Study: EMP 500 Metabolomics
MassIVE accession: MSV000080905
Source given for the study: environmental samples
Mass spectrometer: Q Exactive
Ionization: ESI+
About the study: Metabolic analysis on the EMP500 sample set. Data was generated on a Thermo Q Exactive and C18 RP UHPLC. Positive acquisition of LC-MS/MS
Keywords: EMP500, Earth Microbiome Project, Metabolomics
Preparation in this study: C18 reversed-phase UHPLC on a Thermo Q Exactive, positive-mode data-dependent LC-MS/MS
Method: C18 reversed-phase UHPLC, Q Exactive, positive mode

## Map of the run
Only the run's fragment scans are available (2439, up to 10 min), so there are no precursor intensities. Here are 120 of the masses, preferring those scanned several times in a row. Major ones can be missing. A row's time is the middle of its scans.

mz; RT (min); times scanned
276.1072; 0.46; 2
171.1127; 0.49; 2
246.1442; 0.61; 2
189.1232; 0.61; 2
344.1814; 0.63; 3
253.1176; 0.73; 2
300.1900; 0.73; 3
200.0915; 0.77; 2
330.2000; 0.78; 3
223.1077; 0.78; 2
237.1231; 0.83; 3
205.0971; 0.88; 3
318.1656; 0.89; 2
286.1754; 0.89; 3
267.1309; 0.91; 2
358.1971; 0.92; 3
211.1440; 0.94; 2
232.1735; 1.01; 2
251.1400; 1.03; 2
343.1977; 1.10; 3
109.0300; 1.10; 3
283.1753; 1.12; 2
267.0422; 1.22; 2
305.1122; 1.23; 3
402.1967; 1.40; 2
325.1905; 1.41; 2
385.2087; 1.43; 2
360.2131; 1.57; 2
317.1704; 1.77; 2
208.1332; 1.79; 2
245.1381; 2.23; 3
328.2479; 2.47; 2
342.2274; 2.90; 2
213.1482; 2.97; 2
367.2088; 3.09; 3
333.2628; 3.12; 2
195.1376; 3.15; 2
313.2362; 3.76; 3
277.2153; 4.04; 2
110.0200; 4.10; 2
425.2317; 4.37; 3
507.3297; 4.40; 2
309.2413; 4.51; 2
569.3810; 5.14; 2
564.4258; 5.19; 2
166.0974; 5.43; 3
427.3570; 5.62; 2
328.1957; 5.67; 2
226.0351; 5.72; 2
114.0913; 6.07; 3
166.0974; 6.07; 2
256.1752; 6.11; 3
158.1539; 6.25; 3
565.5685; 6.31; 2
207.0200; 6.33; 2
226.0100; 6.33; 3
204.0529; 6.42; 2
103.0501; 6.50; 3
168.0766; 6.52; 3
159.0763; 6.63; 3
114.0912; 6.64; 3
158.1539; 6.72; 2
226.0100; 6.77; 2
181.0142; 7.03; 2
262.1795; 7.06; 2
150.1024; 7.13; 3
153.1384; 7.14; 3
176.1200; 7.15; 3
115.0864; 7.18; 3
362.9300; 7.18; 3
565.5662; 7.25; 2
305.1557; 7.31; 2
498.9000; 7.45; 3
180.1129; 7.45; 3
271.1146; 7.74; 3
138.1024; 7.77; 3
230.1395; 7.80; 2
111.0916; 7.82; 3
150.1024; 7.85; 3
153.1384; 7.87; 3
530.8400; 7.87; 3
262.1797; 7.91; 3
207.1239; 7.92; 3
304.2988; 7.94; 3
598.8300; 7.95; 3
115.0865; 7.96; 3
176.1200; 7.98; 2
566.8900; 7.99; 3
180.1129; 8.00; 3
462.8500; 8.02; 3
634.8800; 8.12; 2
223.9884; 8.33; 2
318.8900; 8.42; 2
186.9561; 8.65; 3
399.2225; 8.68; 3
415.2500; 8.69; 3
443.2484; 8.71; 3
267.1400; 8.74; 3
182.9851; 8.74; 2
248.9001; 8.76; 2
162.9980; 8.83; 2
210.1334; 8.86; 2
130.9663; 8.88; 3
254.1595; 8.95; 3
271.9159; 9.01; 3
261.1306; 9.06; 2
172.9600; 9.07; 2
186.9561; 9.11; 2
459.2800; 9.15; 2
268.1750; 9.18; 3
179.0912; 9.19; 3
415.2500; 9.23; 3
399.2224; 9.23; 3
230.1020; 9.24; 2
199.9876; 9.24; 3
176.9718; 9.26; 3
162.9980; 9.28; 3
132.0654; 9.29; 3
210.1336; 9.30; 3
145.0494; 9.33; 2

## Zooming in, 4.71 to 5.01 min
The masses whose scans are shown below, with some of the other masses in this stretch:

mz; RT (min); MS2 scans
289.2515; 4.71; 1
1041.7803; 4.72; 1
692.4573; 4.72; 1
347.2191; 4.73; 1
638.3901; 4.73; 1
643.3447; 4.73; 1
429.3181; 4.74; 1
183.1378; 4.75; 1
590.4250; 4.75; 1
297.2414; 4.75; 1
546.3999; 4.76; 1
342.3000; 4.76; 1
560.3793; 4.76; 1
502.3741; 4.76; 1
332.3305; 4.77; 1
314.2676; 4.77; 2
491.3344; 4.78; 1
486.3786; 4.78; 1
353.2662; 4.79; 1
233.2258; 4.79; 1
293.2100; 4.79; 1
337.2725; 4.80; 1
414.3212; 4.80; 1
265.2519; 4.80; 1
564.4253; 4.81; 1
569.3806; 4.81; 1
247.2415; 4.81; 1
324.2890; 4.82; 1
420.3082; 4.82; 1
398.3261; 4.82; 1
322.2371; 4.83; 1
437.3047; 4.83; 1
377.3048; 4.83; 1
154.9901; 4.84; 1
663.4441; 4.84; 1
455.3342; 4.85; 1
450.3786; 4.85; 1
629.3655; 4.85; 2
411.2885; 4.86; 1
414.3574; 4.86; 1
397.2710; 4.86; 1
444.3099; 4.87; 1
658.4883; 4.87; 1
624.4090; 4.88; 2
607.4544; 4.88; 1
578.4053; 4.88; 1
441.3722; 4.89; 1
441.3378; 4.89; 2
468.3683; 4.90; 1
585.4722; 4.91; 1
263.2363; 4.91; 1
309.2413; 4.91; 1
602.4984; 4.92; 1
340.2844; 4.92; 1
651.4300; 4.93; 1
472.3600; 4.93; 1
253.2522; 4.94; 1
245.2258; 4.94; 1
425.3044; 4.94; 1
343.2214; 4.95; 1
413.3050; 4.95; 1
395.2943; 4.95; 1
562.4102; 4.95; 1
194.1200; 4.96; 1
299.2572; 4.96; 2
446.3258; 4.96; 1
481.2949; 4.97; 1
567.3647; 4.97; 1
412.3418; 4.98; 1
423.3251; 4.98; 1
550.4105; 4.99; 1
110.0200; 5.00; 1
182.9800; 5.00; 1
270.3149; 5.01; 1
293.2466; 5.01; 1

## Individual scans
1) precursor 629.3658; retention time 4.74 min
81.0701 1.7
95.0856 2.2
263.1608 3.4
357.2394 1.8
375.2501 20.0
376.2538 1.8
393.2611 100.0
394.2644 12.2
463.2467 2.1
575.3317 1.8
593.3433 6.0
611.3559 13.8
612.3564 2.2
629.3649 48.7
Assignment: Ion formula probably C34H54NaO9+.
Fragment ions: 375.2501 = C21H36NaO4+; 611.3559 = C34H52NaO8+ loss of H2O; 629.3649 = C34H54NaO9+ (precursor)

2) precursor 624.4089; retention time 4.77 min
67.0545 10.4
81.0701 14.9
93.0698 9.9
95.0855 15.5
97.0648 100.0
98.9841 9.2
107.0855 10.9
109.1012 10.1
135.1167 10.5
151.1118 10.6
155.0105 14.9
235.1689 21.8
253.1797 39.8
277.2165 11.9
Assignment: Ion formula probably C34H58NO9+.
Fragment ions: 67.0545 = C5H7+; 81.0701 = C6H9+; 93.0698 = C7H9+; 95.0855 = C7H11+; 97.0648 = C6H9O+; 107.0855 = C8H11+; 109.1012 = C8H13+; 135.1167 = C10H15+; 151.1118 = C10H15O+; 235.1689 = C15H23O2+; 253.1797 = C15H25O3+; 277.2165 = C18H29O2+

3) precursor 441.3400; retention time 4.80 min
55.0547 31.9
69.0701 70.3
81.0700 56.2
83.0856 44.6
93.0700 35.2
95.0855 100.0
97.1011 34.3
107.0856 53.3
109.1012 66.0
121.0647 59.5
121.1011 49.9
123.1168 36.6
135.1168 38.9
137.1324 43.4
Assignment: Ranked ion formulas (unconfirmed): C26H49O3S+, score 0.11. Low-mass fragments fit 137.1324 C10H17+, 135.1168 C10H15+, 123.1168 C9H15+, 121.1011 C9H13+, 109.1012 C8H13+, 107.0856 C8H11+, 97.1011 C7H13+, 95.0855 C7H11+, 93.0700 C7H9+, 83.0856 C6H11+, 81.0700 C6H9+, 69.0701 C5H9+, 55.0547 C4H7+.

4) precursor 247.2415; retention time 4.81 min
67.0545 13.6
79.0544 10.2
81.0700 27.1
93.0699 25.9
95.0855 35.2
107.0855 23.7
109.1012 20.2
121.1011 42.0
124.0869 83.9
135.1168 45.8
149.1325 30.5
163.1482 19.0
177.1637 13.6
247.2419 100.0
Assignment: Ion formula C18H31+; adduct and structure open.
Fragment ions: 67.0545 = C5H7+; 79.0544 = C6H7+; 81.0700 = C6H9+; 93.0699 = C7H9+; 95.0855 = C7H11+; 107.0855 = C8H11+; 109.1012 = C8H13+; 121.1011 = C9H13+; 135.1168 = C10H15+; 149.1325 = C11H17+ loss of C7H14; 163.1482 = C12H19+ loss of C6H12; 177.1637 = C13H21+ loss of C5H10; 247.2419 = C18H31+ (precursor)

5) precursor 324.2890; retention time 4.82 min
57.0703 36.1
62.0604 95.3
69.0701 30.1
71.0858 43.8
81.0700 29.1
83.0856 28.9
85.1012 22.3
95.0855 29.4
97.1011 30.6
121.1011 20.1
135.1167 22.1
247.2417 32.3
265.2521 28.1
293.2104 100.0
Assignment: Fragments are those of a N-acylethanolamine. Mass fits NAE 18:2, C20H37NO2, as [M+H]+.
Fragment ions: 57.0703 = C4H9+; 62.0604 = C2H8NO+; 69.0701 = C5H9+; 71.0858 = C5H11+; 81.0700 = C6H9+; 83.0856 = C6H11+; 85.1012 = C6H13+; 95.0855 = C7H11+; 97.1011 = C7H13+; 121.1011 = C9H13+; 135.1167 = C10H15+; 247.2417 = C18H31+ loss of C2H7NO2; 265.2521 = C18H33O+ loss of C2H5NO

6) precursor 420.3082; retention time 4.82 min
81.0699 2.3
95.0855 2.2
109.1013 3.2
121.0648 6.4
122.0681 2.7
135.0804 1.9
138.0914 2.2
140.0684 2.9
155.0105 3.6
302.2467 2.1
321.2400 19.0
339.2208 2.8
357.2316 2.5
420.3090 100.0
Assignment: Ion formula probably C25H42NO4+. A better scan would help confirm this.

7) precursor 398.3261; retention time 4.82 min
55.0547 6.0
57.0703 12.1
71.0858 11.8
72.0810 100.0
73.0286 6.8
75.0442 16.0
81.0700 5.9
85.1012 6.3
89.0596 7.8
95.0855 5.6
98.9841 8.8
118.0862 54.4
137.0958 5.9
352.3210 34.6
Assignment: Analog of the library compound (CCCCCCCCCCCCCC(=O)NC(CCC)C(=O)O); mass difference +70.0419, +C4H6O. Formula C23H43NO4, [M+H]+. The scaffold is a hypothesis.
Fragment ions: 55.0547 = C4H7+; 57.0703 = C4H9+; 71.0858 = C5H11+; 72.0810 = C4H10N+; 81.0700 = C6H9+; 85.1012 = C6H13+; 95.0855 = C7H11+; 118.0862 = C5H12NO2+; 137.0958 = C9H13O+; 352.3210 = C22H42NO2+ loss of CH2O2

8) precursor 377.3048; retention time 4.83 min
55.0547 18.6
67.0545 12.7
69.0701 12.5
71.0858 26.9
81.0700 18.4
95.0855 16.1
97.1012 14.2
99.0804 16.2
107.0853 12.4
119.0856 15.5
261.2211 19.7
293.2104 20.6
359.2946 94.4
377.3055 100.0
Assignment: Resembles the [M+H-H2O]+ spectrum of FA 20:3 (m/z 289.2526); the precursor differs by +C4H8O2. That gives C24H41O3+. The link is tentative.
Fragment ions: 55.0547 = C4H7+; 67.0545 = C5H7+; 69.0701 = C5H9+; 71.0858 = C5H11+; 81.0700 = C6H9+; 95.0855 = C7H11+; 97.1012 = C7H13+; 99.0804 = C6H11O+; 107.0853 = C8H11+; 119.0856 = C9H11+; 359.2946 = C24H39O2+ loss of H2O; 377.3055 = C24H41O3+ (precursor)

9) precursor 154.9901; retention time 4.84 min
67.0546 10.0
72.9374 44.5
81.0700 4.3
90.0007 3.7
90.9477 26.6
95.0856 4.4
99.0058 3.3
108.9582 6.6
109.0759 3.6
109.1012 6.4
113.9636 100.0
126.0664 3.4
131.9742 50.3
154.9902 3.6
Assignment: Reads as inorganic or metal-containing ion.

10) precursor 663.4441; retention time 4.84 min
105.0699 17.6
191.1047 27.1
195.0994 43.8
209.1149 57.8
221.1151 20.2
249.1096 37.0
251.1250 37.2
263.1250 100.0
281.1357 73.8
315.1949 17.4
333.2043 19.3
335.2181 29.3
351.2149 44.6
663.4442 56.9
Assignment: Ion C36H64NaO9+, likely [M+Na]+ of C36H64O9; structure open.
Fragment ions: 105.0699 = C8H9+; 191.1047 = C10H16NaO2+; 195.0994 = C9H16NaO3+; 209.1149 = C10H18NaO3+; 221.1151 = C11H18NaO3+; 249.1096 = C12H18NaO4+; 251.1250 = C12H20NaO4+; 263.1250 = C13H20NaO4+; 281.1357 = C13H22NaO5+; 335.2181 = C18H32NaO4+; 663.4442 = C36H64NaO9+ (precursor)

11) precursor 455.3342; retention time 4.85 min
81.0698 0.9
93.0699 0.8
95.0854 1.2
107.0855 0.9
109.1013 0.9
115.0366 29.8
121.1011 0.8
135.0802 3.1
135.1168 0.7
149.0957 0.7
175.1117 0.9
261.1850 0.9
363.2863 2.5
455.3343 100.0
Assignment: Ion C24H48NaO6+, likely [M+Na]+ of C24H48O6; structure open.
Fragment ions: 95.0854 = C7H11+; 115.0366 = C3H8NaO3+; 135.0802 = C9H11O+; 363.2863 = C21H40NaO3+ loss of C3H8O3; 455.3343 = C24H48NaO6+ (precursor)

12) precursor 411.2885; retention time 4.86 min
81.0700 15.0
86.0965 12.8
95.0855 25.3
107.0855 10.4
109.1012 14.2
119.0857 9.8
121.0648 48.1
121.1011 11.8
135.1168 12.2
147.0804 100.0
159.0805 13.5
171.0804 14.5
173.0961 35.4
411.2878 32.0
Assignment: Formula only (level 4): ion C27H39O3+; adduct uncertain.
Fragment ions: 81.0700 = C6H9+; 95.0855 = C7H11+; 107.0855 = C8H11+; 109.1012 = C8H13+; 119.0857 = C9H11+; 121.0648 = C8H9O+; 121.1011 = C9H13+; 135.1168 = C10H15+; 147.0804 = C10H11O+; 159.0805 = C11H11O+; 171.0804 = C12H11O+; 173.0961 = C12H13O+; 411.2878 = C27H39O3+ (precursor)

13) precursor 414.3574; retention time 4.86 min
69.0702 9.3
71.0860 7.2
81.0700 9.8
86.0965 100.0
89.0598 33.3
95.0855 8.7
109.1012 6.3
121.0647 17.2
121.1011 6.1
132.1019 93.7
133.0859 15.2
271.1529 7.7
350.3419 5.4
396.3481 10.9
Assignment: Ion formula C24H48NO4+; adduct and structure open. Class: Carboxylic acids and derivatives.
Fragment ions: 69.0702 = C5H9+; 71.0860 = C5H11+; 81.0700 = C6H9+; 86.0965 = C5H12N+; 95.0855 = C7H11+; 109.1012 = C8H13+; 121.0647 = C8H9O+; 121.1011 = C9H13+; 132.1019 = C6H14NO2+; 350.3419 = C23H44NO+ loss of CH2O2 + H2O; 396.3481 = C24H46NO3+ loss of H2O

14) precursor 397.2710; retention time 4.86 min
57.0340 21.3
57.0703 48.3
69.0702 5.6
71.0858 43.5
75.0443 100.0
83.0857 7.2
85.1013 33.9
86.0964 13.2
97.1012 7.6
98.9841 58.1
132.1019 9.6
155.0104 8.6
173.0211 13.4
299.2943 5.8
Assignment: Low-mass fragments fit 97.1012 C7H13+, 86.0964 C5H12N+, 85.1013 C6H13+, 83.0857 C6H11+, 75.0443 C3H7O2+, 71.0858 C5H11+, 69.0702 C5H9+, 57.0703 C4H9+, 57.0340 C3H5O+.

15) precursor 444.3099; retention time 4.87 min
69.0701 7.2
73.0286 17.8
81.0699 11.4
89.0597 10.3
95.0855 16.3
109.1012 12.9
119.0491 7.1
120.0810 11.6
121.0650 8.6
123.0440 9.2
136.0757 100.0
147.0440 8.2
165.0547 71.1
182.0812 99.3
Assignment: A weak lead: FA 18:2 amide of tyrosine, C27H41NO4, [M+H]+.
Fragment ions: 69.0701 = C5H9+; 73.0286 = C3H5O2+; 81.0699 = C6H9+; 95.0855 = C7H11+; 109.1012 = C8H13+; 119.0491 = C8H7O+; 120.0810 = C8H10N+; 121.0650 = C8H9O+; 123.0440 = C7H7O2+; 136.0757 = C8H10NO+; 147.0440 = C9H7O2+; 165.0547 = C9H9O3+; 182.0812 = C9H12NO3+

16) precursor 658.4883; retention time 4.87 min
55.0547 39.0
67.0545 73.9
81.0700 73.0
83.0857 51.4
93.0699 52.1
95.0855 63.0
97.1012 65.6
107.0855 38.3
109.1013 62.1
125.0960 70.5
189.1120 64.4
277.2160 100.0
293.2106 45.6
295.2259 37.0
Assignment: Comes out with scan 10, and together they fit one molecule, C36H64O9, as [M+Na]+ there and [M+NH4]+ here. So this ion is probably C36H68NO9+.
Fragment ions: 55.0547 = C4H7+; 67.0545 = C5H7+; 81.0700 = C6H9+; 83.0857 = C6H11+; 93.0699 = C7H9+; 95.0855 = C7H11+; 97.1012 = C7H13+; 107.0855 = C8H11+; 109.1013 = C8H13+; 125.0960 = C8H13O+; 189.1120 = C9H17O4+; 277.2160 = C18H29O2+; 293.2106 = C18H29O3+; 295.2259 = C18H31O3+

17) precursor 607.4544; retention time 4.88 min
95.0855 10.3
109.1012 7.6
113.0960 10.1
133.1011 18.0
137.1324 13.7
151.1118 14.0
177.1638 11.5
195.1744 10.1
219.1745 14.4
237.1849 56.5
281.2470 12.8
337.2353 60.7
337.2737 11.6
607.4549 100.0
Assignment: Ranked ion formulas (unconfirmed): C36H63O7+, score 0.63. Top candidate: [M+H]+ of C36H62O7. Under C36H63O7+: fragment formulas: 337.2737 C21H37O3+, 337.2353 C20H33O4+, 281.2470 C18H33O2+, 237.1849 C15H25O2+, 219.1745 C15H23O+, 195.1744 C13H23O+, 177.1638 C13H21+, 151.1118 C10H15O+, 137.1324 C10H17+, 133.1011 C10H13+, 113.0960 C7H13O+, 109.1012 C8H13+, 95.0855 C7H11+.

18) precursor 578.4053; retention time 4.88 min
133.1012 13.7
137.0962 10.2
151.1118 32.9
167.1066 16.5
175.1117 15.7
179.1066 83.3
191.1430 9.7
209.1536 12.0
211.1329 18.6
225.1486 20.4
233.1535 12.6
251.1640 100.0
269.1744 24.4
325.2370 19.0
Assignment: Ion formula probably C33H56NO7+.
Fragment ions: 133.1012 = C10H13+; 137.0962 = C9H13O+; 151.1118 = C10H15O+; 167.1066 = C10H15O2+; 175.1117 = C12H15O+; 179.1066 = C11H15O2+; 191.1430 = C13H19O+; 209.1536 = C13H21O2+; 211.1329 = C12H19O3+; 225.1486 = C13H21O3+; 233.1535 = C15H21O2+; 251.1640 = C15H23O3+; 269.1744 = C15H25O4+; 325.2370 = C19H33O4+

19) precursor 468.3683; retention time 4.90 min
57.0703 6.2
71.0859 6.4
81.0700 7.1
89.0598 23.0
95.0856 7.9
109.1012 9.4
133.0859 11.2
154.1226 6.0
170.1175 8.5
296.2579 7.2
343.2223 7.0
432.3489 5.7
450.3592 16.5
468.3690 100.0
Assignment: Ion formula probably C27H50NO5+. A better scan would help confirm this.
Fragment ions: 57.0703 = C4H9+; 71.0859 = C5H11+; 81.0700 = C6H9+; 95.0856 = C7H11+; 109.1012 = C8H13+; 154.1226 = C9H16NO+; 170.1175 = C9H16NO2+; 296.2579 = C18H34NO2+; 432.3489 = C27H46NO3+ loss of 2 H2O; 450.3592 = C27H48NO4+ loss of H2O; 468.3690 = C27H50NO5+ (precursor)

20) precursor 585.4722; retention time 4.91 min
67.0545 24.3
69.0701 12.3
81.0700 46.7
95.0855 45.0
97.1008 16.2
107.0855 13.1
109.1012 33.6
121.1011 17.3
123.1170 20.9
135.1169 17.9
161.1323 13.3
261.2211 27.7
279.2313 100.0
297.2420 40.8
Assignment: Ion formula probably C34H65O7+.
Fragment ions: 67.0545 = C5H7+; 69.0701 = C5H9+; 81.0700 = C6H9+; 95.0855 = C7H11+; 97.1008 = C7H13+; 107.0855 = C8H11+; 109.1012 = C8H13+; 121.1011 = C9H13+; 123.1170 = C9H15+; 135.1169 = C10H15+; 161.1323 = C12H17+; 261.2211 = C18H29O+; 279.2313 = C18H31O2+; 297.2420 = C18H33O3+

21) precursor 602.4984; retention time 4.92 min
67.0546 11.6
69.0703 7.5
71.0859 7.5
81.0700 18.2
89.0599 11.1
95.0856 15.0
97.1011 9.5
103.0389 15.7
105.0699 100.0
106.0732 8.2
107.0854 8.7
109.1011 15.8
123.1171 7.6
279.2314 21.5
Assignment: Ion C34H68NO7+, likely [M+NH4]+ of C34H64O7; structure open.
Fragment ions: 67.0546 = C5H7+; 69.0703 = C5H9+; 71.0859 = C5H11+; 81.0700 = C6H9+; 95.0856 = C7H11+; 97.1011 = C7H13+; 103.0389 = C4H7O3+; 105.0699 = C8H9+; 107.0854 = C8H11+; 109.1011 = C8H13+; 123.1171 = C9H15+; 279.2314 = C18H31O2+

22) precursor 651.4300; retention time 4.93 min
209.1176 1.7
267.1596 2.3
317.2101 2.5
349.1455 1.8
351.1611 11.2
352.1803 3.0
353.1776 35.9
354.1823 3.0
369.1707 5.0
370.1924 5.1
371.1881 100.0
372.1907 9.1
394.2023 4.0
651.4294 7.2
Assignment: Ion formula probably C31H64NaO12+. Another ion of the same compound would help confirm this.

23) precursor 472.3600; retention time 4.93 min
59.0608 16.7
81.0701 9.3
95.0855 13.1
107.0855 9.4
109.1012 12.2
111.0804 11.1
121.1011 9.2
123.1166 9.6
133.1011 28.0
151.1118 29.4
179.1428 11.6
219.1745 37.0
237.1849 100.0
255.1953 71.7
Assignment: Ion C26H50NO6+, likely [M+NH4]+ of C26H46O6; structure open. A better scan would help confirm this.
Fragment ions: 81.0701 = C6H9+; 95.0855 = C7H11+; 107.0855 = C8H11+; 109.1012 = C8H13+; 111.0804 = C7H11O+; 121.1011 = C9H13+; 123.1166 = C9H15+; 133.1011 = C10H13+; 151.1118 = C10H15O+; 179.1428 = C12H19O+; 219.1745 = C15H23O+; 237.1849 = C15H25O2+; 255.1953 = C15H27O3+

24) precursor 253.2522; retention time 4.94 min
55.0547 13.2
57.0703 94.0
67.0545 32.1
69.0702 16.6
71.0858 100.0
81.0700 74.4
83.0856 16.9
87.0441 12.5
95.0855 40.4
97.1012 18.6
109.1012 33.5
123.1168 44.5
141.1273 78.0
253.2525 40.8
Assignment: Ion formula C17H33O+; adduct and structure open. Class: Fatty Acyls.
Fragment ions: 55.0547 = C4H7+; 57.0703 = C4H9+; 67.0545 = C5H7+; 69.0702 = C5H9+; 71.0858 = C5H11+; 81.0700 = C6H9+; 83.0856 = C6H11+; 95.0855 = C7H11+; 97.1012 = C7H13+; 109.1012 = C8H13+; 123.1168 = C9H15+; 141.1273 = C9H17O+; 253.2525 = C17H33O+ (precursor)

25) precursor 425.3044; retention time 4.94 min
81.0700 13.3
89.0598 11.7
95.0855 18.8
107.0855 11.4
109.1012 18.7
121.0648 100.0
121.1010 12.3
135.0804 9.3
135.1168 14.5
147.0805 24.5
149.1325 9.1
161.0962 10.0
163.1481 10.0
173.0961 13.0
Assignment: [M+H]+ of C28H40O3; a weak lead is CC1CC(C(C)C2CCC3C4CCC5=CC(=O)C=CC5(C)C4CCC23C)OC(=O)C1C or something close to it. Class: Steroids and steroid derivatives.
Chance of each structure for C28H40O3 [M+H]+: 32% CC1CC(C(C)C2CCC3C4CCC5=CC(=O)C=CC5(C)C4CCC23C)OC(=O)C1C; 7% CC(C=CC(C)C1CCC2C3CCC4=CC(=O)C=CC4(C)C3CCC12C)C(C)C(=O)O; 4% Norselic acid C, C=C(CCC(C)C1CCC2C3CCC4=CC(=O)C=CC4(C)C3CCC12C(=O)O)C(C)C; 57% none of these
Fragment ions: 81.0700 = C6H9+; 95.0855 = C7H11+; 107.0855 = C8H11+; 109.1012 = C8H13+; 121.0648 = C8H9O+; 121.1010 = C9H13+; 135.0804 = C9H11O+; 135.1168 = C10H15+; 147.0805 = C10H11O+; 149.1325 = C11H17+; 161.0962 = C11H13O+; 163.1481 = C12H19+; 173.0961 = C12H13O+

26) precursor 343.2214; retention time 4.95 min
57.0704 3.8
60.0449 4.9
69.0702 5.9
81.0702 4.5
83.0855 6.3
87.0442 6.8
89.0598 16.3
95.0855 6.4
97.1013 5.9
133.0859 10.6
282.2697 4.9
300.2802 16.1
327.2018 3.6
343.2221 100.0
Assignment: Ion formula probably C20H32NaO3+. A better scan would help confirm this.
Fragment ions: 57.0704 = C4H9+; 69.0702 = C5H9+; 81.0702 = C6H9+; 83.0855 = C6H11+; 87.0442 = C4H7O2+; 95.0855 = C7H11+; 97.1013 = C7H13+; 343.2221 = C20H32NaO3+ (precursor)

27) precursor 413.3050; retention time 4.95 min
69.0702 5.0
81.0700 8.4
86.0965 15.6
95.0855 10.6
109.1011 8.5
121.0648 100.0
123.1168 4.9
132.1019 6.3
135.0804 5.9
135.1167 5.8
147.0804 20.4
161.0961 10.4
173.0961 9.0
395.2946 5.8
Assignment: Low-mass fragments fit 135.1167 C10H15+, 109.1011 C8H13+, 95.0855 C7H11+, 86.0965 C5H12N+, 81.0700 C6H9+.

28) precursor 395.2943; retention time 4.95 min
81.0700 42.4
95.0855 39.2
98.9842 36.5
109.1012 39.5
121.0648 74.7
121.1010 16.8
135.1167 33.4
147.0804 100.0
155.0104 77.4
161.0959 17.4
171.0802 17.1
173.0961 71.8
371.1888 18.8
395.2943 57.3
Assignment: Ion formula C27H39O2+; adduct and structure open. Class: Steroids and steroid derivatives.
Chance of each structure: 40% CC(CCCC(C)C1CCC2C3CCC4=CC(=O)C=CC4(C)C3CCC12C)C(=O)O as [M+H-H2O]+; 4% CC1=C(CCC(C)C)OCC23CCC4C(CCC5=CC(=O)C=CC54C)C2CCC13 as [M+H]+; 56% none of these
Fragment ions: 81.0700 = C6H9+; 95.0855 = C7H11+; 109.1012 = C8H13+; 121.0648 = C8H9O+; 121.1010 = C9H13+; 135.1167 = C10H15+; 147.0804 = C10H11O+; 161.0959 = C11H13O+; 171.0802 = C12H11O+; 173.0961 = C12H13O+; 395.2943 = C27H39O2+ (precursor)

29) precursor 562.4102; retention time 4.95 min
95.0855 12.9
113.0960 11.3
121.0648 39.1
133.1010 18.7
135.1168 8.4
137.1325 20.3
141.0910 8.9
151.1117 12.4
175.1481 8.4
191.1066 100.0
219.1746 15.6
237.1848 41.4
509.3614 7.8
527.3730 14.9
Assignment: Ion C33H56NO6+, likely [M+NH4]+ of C33H52O6; structure open.
Fragment ions: 95.0855 = C7H11+; 113.0960 = C7H13O+; 121.0648 = C8H9O+; 133.1010 = C10H13+; 135.1168 = C10H15+; 137.1325 = C10H17+; 141.0910 = C8H13O2+; 151.1117 = C10H15O+; 175.1481 = C13H19+; 191.1066 = C12H15O2+; 219.1746 = C15H23O+; 237.1848 = C15H25O2+; 509.3614 = C33H49O4+ loss of 2 H2O + NH3; 527.3730 = C33H51O5+ loss of H2O + NH3

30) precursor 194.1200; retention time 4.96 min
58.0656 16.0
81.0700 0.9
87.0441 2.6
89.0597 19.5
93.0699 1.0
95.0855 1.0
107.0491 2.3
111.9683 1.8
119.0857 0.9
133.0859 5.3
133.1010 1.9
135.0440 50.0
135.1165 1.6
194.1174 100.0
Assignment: Ion C11H16NO2+, likely [M+H]+ of C11H15NO2; structure open.
Chance of each structure for C11H15NO2 [M+H]+: 20% Butyl 4-aminobenzoate, CCCCOC(=O)c1ccc(N)cc1; 4% pentyl pyridine-4-carboxylate, CCCCCOC(=O)c1ccncc1; 76% none of these
Fragment ions: 58.0656 = C3H8N+; 87.0441 = C4H7O2+; 107.0491 = C7H7O+ loss of C4H9NO; 135.0440 = C8H7O2+ loss of C3H9N; 194.1174 = C11H16NO2+ (precursor)

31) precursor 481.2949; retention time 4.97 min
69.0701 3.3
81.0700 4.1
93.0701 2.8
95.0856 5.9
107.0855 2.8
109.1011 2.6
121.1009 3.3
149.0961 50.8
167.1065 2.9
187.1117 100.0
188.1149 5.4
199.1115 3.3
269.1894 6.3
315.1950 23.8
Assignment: Ranked ion formulas (unconfirmed): C30H41O5+, score 0.48. Low-mass fragments fit 95.0856 C7H11+.

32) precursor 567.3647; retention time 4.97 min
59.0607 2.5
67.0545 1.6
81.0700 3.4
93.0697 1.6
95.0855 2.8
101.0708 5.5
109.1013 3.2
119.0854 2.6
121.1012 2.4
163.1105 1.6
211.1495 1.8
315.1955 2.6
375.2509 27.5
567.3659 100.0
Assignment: Appears at about the same time as scan 29, and the two masses fit one molecule, C33H52O6, as [M+NH4]+ there and [M+Na]+ here. That would make the ion C33H52NaO6+.
Fragment ions: 67.0545 = C5H7+; 81.0700 = C6H9+; 93.0697 = C7H9+; 95.0855 = C7H11+; 109.1013 = C8H13+; 119.0854 = C9H11+; 121.1012 = C9H13+; 315.1955 = C20H27O3+; 567.3659 = C33H52NaO6+ (precursor)

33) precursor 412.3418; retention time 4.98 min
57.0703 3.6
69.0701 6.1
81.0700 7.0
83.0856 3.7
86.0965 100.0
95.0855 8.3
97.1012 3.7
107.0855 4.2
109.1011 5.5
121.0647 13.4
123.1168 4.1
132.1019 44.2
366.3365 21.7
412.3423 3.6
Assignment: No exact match. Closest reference: FA 18:1 amide of leucine ([M+H]+ 396.3472), shifted by +15.9949 (+O). That gives C24H45NO4 ([M+H]+). Probably an extra oxygen (hydroxylated or oxidized form); the site is not known. Treat the relationship as a lead only.
Fragment ions: 81.0700 = C6H9+; 83.0856 = C6H11+; 86.0965 = C5H12N+; 95.0855 = C7H11+; 97.1012 = C7H13+; 107.0855 = C8H11+; 109.1011 = C8H13+; 121.0647 = C8H9O+; 123.1168 = C9H15+; 132.1019 = C6H14NO2+; 366.3365 = C23H44NO2+ loss of CH2O2; 412.3423 = C24H46NO4+ (precursor)

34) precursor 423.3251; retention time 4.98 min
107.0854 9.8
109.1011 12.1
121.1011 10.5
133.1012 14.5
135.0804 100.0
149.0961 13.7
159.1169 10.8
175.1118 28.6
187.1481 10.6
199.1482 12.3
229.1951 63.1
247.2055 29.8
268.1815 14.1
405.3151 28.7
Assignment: Ion formula C29H43O2+; adduct and structure open.
Fragment ions: 107.0854 = C8H11+; 109.1011 = C8H13+; 121.1011 = C9H13+; 133.1012 = C10H13+; 135.0804 = C9H11O+; 149.0961 = C10H13O+; 159.1169 = C12H15+; 175.1118 = C12H15O+; 187.1481 = C14H19+; 199.1482 = C15H19+; 229.1951 = C17H25+; 247.2055 = C17H27O+; 268.1815 = C19H24O+•; 405.3151 = C29H41O+ loss of H2O

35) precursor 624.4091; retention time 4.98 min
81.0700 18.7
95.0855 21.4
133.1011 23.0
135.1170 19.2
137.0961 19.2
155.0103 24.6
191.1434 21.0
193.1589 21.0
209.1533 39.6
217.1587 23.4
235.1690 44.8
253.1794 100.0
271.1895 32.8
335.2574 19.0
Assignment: Ranked ion formulas (unconfirmed): C34H58NO9+, score 0.59. Top candidate: [M+NH4]+ of C34H54O9. Under C34H58NO9+: fragment formulas: 335.2574 C21H35O3+, 271.1895 C15H27O4+, 253.1794 C15H25O3+, 235.1690 C15H23O2+, 217.1587 C15H21O+, 209.1533 C13H21O2+, 193.1589 C13H21O+, 191.1434 C13H19O+, 137.0961 C9H13O+, 135.1170 C10H15+, 133.1011 C10H13+, 95.0855 C7H11+, 81.0700 C6H9+.

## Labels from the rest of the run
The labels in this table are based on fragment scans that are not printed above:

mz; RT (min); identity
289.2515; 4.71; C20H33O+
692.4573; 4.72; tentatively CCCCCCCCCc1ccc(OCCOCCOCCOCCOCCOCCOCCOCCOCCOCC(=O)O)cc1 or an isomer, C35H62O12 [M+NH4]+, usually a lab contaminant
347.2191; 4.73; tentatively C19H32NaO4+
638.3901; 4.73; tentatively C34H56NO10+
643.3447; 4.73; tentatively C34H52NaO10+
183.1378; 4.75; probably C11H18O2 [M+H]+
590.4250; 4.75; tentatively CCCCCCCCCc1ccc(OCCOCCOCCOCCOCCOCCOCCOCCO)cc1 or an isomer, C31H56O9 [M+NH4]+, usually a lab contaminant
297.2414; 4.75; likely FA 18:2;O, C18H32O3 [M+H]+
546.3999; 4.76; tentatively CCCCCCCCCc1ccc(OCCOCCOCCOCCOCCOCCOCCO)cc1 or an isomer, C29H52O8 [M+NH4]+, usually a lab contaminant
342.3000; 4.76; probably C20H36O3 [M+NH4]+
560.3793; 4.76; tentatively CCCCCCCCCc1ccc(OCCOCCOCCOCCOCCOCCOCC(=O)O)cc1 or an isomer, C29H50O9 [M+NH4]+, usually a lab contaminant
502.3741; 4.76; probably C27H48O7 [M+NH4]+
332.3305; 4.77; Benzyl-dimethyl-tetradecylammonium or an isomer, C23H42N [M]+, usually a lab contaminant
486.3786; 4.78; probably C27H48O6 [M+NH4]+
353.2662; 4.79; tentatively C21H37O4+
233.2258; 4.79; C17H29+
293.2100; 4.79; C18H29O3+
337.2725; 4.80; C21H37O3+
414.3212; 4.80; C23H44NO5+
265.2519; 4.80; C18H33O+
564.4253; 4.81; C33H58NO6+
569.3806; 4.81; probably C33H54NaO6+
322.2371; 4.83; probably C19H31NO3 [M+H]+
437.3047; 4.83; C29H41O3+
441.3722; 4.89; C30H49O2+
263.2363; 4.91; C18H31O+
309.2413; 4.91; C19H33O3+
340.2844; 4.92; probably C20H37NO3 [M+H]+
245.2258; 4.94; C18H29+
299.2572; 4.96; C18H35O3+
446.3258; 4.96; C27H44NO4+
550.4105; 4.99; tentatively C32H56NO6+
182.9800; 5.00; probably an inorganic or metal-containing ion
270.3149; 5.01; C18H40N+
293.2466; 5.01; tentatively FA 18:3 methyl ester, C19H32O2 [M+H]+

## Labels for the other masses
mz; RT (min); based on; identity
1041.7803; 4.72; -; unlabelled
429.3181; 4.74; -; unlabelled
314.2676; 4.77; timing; probably [M+NH4]+ of the molecule that gives 297.2414 (likely FA 18:2;O)
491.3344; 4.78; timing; probably [M+Na]+ of the molecule that gives 486.3786 (C27H48O6)
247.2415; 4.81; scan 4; C18H31+
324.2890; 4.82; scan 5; NAE 18:2, C20H37NO2 [M+H]+
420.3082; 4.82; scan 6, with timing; tentatively C25H42NO4+, though it may just be [M+Na]+ of the molecule that gives 398.3261 (C23H43NO4)
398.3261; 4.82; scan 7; probably C23H43NO4 [M+H]+
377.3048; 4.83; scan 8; C24H41O3+
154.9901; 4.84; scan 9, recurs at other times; probably an inorganic or metal-containing ion (perhaps background, or a peak's tail)
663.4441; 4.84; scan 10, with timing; probably [M+Na]+ of the molecule that gives 658.4883 (C36H64O9)
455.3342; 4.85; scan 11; probably C24H48O6 [M+Na]+
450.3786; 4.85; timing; probably [M+NH4]+ of the molecule that gives 455.3342 (C24H48O6)
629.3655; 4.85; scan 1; tentatively C34H54NaO9+
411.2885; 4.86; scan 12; C27H39O3+
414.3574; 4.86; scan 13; C24H48NO4+
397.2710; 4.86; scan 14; unlabelled
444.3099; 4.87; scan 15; tentatively FA 18:2 amide of tyrosine, C27H41NO4 [M+H]+
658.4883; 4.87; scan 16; probably C36H64O9 [M+NH4]+
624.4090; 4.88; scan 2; tentatively C34H58NO9+
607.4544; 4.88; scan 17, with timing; probably [M+Na]+ of the molecule that gives 602.4984 (C34H64O7)
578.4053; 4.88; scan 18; tentatively C33H56NO7+
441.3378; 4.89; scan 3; unlabelled
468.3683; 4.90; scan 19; tentatively C27H50NO5+
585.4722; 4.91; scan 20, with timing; probably [M+H]+ of the molecule that gives 602.4984 (C34H64O7)
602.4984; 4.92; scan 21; probably C34H64O7 [M+NH4]+
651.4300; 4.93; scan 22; tentatively C31H64NaO12+
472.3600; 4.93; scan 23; probably C26H46O6 [M+NH4]+
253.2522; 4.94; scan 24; C17H33O+
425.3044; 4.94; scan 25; tentatively CC1CC(C(C)C2CCC3C4CCC5=CC(=O)C=CC5(C)C4CCC23C)OC(=O)C1C or an isomer, C28H40O3 [M+H]+
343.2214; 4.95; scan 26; tentatively C20H32NaO3+
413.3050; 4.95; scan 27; unlabelled
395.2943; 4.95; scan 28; C27H39O2+
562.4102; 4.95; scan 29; probably C33H52O6 [M+NH4]+
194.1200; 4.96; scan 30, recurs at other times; probably C11H15NO2 [M+H]+ (perhaps background, or a peak's tail)
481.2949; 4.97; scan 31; unlabelled
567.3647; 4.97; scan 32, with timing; probably [M+Na]+ of the molecule that gives 562.4102 (C33H52O6)
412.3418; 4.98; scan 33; probably C24H45NO4 [M+H]+
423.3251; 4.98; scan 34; C29H43O2+
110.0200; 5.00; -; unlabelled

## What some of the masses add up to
- At 4.75 min, 2 masses probably come from one molecule, likely FA 18:2;O (C18H32O3): 297.2414 [M+H]+ and 314.2676 [M+NH4]+.
- At 4.78 min, 2 masses probably come from one molecule, C27H48O6: 486.3786 [M+NH4]+ and 491.3344 [M+Na]+.
- At 4.85 min, 2 masses probably come from one molecule, C24H48O6: 455.3342 [M+Na]+ and 450.3786 [M+NH4]+.
- At 4.87 min, 2 masses probably come from one molecule, C36H64O9: 658.4883 [M+NH4]+ and 663.4441 [M+Na]+.
- At 4.92 min, 3 masses probably come from one molecule, C34H64O7: 602.4984 [M+NH4]+, 585.4722 [M+H]+ and 607.4544 [M+Na]+.
- At 4.95 min, 2 masses probably come from one molecule, C33H52O6: 562.4102 [M+NH4]+ and 567.3647 [M+Na]+.